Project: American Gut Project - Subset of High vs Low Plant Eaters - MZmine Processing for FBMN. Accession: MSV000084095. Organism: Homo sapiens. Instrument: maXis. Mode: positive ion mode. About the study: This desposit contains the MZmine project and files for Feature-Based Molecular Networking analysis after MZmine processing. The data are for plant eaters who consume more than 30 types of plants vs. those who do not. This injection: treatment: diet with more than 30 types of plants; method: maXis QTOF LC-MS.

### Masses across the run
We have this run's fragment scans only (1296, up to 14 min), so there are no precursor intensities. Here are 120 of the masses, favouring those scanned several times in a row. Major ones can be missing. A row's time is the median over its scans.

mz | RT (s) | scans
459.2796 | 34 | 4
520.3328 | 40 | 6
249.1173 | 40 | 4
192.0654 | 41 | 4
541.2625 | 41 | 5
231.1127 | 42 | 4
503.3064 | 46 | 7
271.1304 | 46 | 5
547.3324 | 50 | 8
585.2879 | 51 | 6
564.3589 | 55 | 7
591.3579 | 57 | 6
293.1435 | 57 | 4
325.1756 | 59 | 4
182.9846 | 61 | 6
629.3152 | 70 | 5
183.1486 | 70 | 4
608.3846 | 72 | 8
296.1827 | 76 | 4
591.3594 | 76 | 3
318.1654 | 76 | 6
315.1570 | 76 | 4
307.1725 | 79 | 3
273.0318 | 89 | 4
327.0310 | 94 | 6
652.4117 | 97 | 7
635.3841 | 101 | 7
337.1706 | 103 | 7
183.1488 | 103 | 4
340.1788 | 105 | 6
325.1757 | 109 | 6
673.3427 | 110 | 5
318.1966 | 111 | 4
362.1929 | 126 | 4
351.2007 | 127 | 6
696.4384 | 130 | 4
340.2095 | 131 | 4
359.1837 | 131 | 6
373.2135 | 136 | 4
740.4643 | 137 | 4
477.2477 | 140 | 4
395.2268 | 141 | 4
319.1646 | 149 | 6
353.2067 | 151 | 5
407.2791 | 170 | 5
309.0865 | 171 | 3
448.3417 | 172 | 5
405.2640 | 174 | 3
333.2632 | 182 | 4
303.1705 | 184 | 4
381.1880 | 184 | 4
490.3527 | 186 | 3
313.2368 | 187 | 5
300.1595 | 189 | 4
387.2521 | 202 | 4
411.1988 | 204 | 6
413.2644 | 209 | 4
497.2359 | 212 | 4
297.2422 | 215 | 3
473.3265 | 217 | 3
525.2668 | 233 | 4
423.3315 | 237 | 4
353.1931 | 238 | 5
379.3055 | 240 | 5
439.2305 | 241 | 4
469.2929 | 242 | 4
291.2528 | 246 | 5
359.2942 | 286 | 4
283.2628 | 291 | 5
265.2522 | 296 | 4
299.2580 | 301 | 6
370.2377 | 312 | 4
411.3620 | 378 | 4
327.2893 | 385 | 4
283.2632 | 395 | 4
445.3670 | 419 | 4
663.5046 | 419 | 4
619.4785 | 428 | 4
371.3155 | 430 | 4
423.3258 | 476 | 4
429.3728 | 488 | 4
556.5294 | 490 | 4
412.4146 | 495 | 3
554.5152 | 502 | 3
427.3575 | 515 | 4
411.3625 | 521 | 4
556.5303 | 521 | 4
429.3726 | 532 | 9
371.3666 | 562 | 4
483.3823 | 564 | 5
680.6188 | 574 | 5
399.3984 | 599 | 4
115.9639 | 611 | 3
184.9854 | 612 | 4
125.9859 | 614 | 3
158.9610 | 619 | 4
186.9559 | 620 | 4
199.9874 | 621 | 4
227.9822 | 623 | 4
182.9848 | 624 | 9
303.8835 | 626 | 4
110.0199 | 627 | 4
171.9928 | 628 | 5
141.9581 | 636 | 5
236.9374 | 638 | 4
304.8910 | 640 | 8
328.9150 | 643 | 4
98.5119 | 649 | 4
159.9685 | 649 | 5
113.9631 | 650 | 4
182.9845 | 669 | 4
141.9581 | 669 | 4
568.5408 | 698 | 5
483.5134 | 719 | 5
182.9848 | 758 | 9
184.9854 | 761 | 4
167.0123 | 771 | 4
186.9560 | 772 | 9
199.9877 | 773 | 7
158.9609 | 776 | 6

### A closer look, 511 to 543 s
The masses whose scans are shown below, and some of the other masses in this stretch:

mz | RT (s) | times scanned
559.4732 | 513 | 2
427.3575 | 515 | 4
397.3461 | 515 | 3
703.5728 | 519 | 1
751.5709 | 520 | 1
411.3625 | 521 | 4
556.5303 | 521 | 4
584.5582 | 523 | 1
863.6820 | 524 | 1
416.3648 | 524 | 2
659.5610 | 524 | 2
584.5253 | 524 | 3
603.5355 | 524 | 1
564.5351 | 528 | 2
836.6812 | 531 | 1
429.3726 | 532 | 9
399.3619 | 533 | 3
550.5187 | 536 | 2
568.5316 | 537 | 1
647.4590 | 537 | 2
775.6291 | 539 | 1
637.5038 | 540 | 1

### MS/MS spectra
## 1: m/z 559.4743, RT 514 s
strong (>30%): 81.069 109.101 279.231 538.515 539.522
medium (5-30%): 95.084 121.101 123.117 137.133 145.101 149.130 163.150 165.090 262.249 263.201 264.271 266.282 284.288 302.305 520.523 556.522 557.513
Best ion formula, uncertain: C36H63O4+. Likely class: Fatty Acyls. This scan alone may not settle the call.

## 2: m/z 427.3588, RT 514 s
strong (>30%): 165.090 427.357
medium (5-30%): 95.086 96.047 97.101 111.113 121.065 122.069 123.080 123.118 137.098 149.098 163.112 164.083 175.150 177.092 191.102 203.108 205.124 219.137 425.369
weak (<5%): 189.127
Best ion formula, uncertain: C29H47O2+. This scan alone may not settle the call.
Ranked candidates for C29H46O2 [M+H]+:
  CC(C)=CCCC(C)=CCCC(C)CCCC1(C)CCc2c(C)c(O)c(C)c(C)c2O1 39%
  something else 61%

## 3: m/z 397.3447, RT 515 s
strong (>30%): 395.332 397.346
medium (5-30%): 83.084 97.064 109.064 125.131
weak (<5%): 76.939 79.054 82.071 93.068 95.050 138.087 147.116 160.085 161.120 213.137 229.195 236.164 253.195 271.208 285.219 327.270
Likely formula C28H44O ([M+H]+, ion C28H45O+). Likely class: Steroids and steroid derivatives. This scan alone may not settle the call.
Ranked candidates for C28H44O [M+H]+:
  CC(C)C(C)C=CC(C)C1CCC2C3CCC4=CC(=O)CCC4(C)C3CCC12C 37%
  CCC(C=CCC1CCC2C3CCC4=CC(=O)CCC4(C)C3CCC12C)C(C)C 5%
  CC(C)=CCCC(C)(C)C1CCC2C3CCC4=CC(=O)CCC4(C)C3CCC21C 3%
  something else 55%

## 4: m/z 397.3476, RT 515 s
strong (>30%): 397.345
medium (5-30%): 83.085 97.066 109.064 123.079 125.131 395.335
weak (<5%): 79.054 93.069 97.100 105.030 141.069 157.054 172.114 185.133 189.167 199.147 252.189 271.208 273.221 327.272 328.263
Best ion formula, uncertain: C28H45O+. This scan alone may not settle the call.

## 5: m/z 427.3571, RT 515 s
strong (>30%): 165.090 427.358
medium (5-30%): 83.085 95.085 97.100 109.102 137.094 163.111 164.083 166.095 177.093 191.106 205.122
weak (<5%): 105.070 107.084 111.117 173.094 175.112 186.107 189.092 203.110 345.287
Likely formula C29H46O2 ([M+H]+, ion C29H47O2+). Likely class: Prenol lipids.
Ranked candidates for C29H46O2 [M+H]+:
  CC(C)=CCCC(C)=CCCC(C)CCCC1(C)CCc2c(C)c(O)c(C)c(C)c2O1 45%
  C=CC(C(C)CCC=C(C)CCCC(C)C)C1(C)CCc2c(C)c(O)c(C)c(C)c2O1 7%
  CC(C)=CCCC(C)=CCCC(C)=CCCC(C)CCc1c(C)c(O)c(C)c(C)c1O 6%
  something else 42%

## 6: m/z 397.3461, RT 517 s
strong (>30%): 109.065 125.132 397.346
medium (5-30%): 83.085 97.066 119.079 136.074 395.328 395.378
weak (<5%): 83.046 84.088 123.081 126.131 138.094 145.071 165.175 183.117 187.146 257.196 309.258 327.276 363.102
Likely formula C28H44O ([M+H]+, ion C28H45O+). Likely class: Steroids and steroid derivatives.
Ranked candidates for C28H44O [M+H]+:
  C=CC(C)CCCC(C)C1CCC2C3CCC4=CC(=O)CCC4(C)C3CCC12C 13%
  CC(C)C(C)C=CC(C)C1CCC2C3CCC4=CC(=O)CCC4(C)C3CCC12C 13%
  CC(C)=C(C)CCC(C)C1CCC2C3CCC4=CC(=O)CCC4(C)C3CCC12C 7%
  C=C(C)C(C)CCC(C)C1CCC2C3CCC4=CC(=O)CCC4(C)C3CCC12C 6%
  Ergosta-4,24(28)-dien-3-one, C=C(CCC(C)C1CCC2C3CCC4=CC(=O)CCC4(C)C3CCC12C)C(C)C 4%
  something else 57%

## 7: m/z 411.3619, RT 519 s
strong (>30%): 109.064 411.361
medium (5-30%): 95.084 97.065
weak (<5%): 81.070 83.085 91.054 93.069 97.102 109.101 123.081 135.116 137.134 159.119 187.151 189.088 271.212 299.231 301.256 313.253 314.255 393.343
Likely formula C29H46O ([M+H]+, ion C29H47O+). Likely class: Steroids and steroid derivatives.
Ranked candidates for C29H46O [M+H]+:
  Stigmasta-4,22-dien-3-one, CCC(C=CC(C)C1CCC2C3CCC4=CC(=O)CCC4(C)C3CCC12C)C(C)C 21%
  C=C(CCC(C)C1CCC2C3CCC4=CC(=O)CCC4(C)C3CCC12C)C(C)CC 3%
  something else 76%

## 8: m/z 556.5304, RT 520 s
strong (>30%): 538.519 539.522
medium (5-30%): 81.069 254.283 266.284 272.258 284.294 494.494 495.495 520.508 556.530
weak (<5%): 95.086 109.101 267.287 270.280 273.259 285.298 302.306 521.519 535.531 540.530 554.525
Likely the lipid Cer 34:0;O3 (C34H69NO4, [M+H]+).

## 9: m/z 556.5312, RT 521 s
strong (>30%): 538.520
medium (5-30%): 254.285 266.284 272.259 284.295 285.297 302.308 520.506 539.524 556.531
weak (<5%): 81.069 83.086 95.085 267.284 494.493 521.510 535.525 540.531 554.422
Likely the lipid Cer 34:0;O3 (C34H69NO4, [M+H]+).

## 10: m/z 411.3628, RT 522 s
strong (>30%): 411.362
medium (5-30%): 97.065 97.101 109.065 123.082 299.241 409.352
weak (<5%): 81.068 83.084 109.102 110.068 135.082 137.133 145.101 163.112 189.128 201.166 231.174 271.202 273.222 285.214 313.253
Likely formula C29H46O ([M+H]+, ion C29H47O+). This scan alone may not settle the call.
Ranked candidates for C29H46O [M+H]+:
  Stigmasta-4,22-dien-3-one, CCC(C=CC(C)C1CCC2C3CCC4=CC(=O)CCC4(C)C3CCC12C)C(C)C 10%
  C=C(CCC(C)C1CCC2C3CCC4=CC(=O)CCC4(C)C3CCC12C)C(C)(C)C 5%
  C=C(C)C(C)(C)CCC(C)C1CCC2C3CCC4=CC(=O)CCC4(C)C3CCC12C 5%
  C=C(CCC(C)C1CCC2C3CCC4=CC(=O)CCC4(C)C3CCC12C)C(C)CC 3%
  something else 77%

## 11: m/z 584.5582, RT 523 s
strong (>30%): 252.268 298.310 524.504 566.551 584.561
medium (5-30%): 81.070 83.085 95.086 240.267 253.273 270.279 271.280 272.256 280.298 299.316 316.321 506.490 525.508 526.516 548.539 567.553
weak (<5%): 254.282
[M+H]+ of Cer 36:0;O3, C36H73NO4.

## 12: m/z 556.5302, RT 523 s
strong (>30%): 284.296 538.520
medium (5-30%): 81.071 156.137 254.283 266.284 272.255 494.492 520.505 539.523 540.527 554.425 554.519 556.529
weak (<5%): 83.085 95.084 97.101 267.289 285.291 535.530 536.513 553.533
The ion is C34H70NO4+. This scan alone may not settle the call.

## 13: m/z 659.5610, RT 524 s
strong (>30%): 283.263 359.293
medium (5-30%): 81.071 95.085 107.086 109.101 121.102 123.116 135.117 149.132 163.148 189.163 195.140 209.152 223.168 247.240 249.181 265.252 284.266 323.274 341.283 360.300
Likely formula C42H74O5 ([M+H]+, ion C42H75O5+). Likely class: Steroids and steroid derivatives.

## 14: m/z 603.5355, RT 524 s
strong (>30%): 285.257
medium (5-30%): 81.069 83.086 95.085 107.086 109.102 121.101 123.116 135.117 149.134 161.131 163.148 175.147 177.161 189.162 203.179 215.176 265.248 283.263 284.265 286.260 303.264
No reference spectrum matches. Candidate ion formulas, none certain: C39H71O4+, score 0.50. By mass alone: 163.148 C12H19+, 161.131 C12H17+, 135.117 C10H15+, 123.116 C9H15+, 95.085 C7H11+.

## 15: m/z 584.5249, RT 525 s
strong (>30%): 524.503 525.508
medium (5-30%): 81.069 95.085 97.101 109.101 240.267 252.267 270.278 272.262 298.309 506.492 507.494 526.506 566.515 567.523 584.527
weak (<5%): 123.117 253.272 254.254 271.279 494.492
Likely formula C35H69NO5 ([M+H]+, ion C35H70NO5+).

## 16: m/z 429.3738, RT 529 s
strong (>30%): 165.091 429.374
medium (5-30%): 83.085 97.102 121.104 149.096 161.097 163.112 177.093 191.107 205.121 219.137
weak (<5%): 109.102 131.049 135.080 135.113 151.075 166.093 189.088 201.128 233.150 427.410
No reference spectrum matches. No formula scored well. By mass alone: 163.112 C11H15O+, 151.075 C9H11O2+, 149.096 C10H13O+, 135.080 C9H11O+, 83.085 C6H11+.

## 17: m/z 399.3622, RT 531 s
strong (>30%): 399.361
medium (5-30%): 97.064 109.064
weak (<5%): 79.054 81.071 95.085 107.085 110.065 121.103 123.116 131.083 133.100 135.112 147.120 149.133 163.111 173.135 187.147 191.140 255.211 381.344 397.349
Likely formula C28H46O ([M+H]+, ion C28H47O+). Likely class: Steroids and steroid derivatives. This scan alone may not settle the call.
Ranked candidates for C28H46O [M+H]+:
  CCC(C)CCCC(C)C1CCC2C3CCC4=CC(=O)CCC4(C)C3CCC12C 17%
  campest-4-en-3-one, CC(C)C(C)CCC(C)C1CCC2C3CCC4=CC(=O)CCC4(C)C3CCC12C 11%
  CC(C)CCCC(C)C1CCC2C3C(C)CC4=CC(=O)CCC4(C)C3CCC12C 4%
  CCC(CCCC(C)C)C1CCC2C3CCC4=CC(=O)CCC4(C)C3CCC12C 3%
  something else 65%

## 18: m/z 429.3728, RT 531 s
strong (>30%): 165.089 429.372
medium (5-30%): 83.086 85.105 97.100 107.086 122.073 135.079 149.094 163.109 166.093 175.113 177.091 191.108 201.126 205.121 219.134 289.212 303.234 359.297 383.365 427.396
The ion is C29H49O2+. Some main peaks are unassigned, so the spectrum may be mixed.

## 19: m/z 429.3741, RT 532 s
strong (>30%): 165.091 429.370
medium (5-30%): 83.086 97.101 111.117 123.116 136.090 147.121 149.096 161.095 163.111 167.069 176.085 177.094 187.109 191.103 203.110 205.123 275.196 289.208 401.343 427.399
The ion is C29H49O2+. This scan alone may not settle the call.

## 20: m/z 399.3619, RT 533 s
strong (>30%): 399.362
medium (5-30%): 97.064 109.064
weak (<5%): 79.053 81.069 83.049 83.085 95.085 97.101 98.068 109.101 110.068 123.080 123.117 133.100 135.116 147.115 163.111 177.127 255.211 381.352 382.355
Tentatively campest-4-en-3-one, CC(C)C(C)CCC(C)C1CCC2C3CCC4=CC(=O)CCC4(C)C3CCC12C (C28H46O, [M+H]+). Likely class: Steroids and steroid derivatives.
Ranked candidates for C28H46O [M+H]+:
  campest-4-en-3-one, CC(C)C(C)CCC(C)C1CCC2C3CCC4=CC(=O)CCC4(C)C3CCC12C 69%
  CCC(C)CCCC(C)C1CCC2C3CCC4=CC(=O)CCC4(C)C3CCC12C 3%
  something else 28%

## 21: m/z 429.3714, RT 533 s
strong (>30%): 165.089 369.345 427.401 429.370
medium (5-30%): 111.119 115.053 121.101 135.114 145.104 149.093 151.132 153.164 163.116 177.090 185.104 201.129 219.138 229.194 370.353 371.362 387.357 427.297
The ion is C29H49O2+. This scan alone may not settle the call. Some main peaks are unassigned, so the spectrum may be mixed.

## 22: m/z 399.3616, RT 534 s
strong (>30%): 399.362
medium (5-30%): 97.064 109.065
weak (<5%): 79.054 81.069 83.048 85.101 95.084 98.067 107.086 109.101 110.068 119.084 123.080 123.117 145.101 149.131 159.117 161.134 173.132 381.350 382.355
Tentatively campest-4-en-3-one, CC(C)C(C)CCC(C)C1CCC2C3CCC4=CC(=O)CCC4(C)C3CCC12C (C28H46O, [M+H]+). Likely class: Steroids and steroid derivatives.
Ranked candidates for C28H46O [M+H]+:
  campest-4-en-3-one, CC(C)C(C)CCC(C)C1CCC2C3CCC4=CC(=O)CCC4(C)C3CCC12C 70%
  CCC(C)CCCC(C)C1CCC2C3CCC4=CC(=O)CCC4(C)C3CCC12C 3%
  something else 27%

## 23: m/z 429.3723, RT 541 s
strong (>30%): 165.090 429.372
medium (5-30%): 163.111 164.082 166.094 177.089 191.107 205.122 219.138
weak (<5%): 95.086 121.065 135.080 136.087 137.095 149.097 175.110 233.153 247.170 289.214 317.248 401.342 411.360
Likely formula C29H48O2 ([M+H]+, ion C29H49O2+). Likely class: Prenol lipids.

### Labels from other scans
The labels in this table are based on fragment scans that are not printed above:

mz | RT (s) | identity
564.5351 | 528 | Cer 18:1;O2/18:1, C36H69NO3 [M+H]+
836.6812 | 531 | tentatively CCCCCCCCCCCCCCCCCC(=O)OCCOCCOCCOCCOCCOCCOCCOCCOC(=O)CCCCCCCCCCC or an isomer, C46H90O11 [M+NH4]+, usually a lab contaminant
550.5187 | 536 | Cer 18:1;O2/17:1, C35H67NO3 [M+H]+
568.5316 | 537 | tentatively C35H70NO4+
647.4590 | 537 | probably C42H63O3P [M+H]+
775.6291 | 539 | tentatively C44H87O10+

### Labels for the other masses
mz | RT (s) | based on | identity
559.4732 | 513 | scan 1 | tentatively C36H63O4+
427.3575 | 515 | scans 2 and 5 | probably C29H46O2 [M+H]+
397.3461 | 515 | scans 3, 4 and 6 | probably C28H44O [M+H]+
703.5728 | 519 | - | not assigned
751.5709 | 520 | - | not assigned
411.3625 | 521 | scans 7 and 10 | probably C29H46O [M+H]+
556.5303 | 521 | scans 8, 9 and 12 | likely Cer 34:0;O3, C34H69NO4 [M+H]+
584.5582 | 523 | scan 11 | Cer 36:0;O3, C36H73NO4 [M+H]+
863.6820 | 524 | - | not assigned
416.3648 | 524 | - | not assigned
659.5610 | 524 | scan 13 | probably C42H74O5 [M+H]+
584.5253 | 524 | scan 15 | probably C35H69NO5 [M+H]+
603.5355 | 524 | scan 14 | not assigned
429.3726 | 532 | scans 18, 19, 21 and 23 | probably C29H48O2 [M+H]+
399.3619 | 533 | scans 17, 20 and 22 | tentatively campest-4-en-3-one, C28H46O [M+H]+
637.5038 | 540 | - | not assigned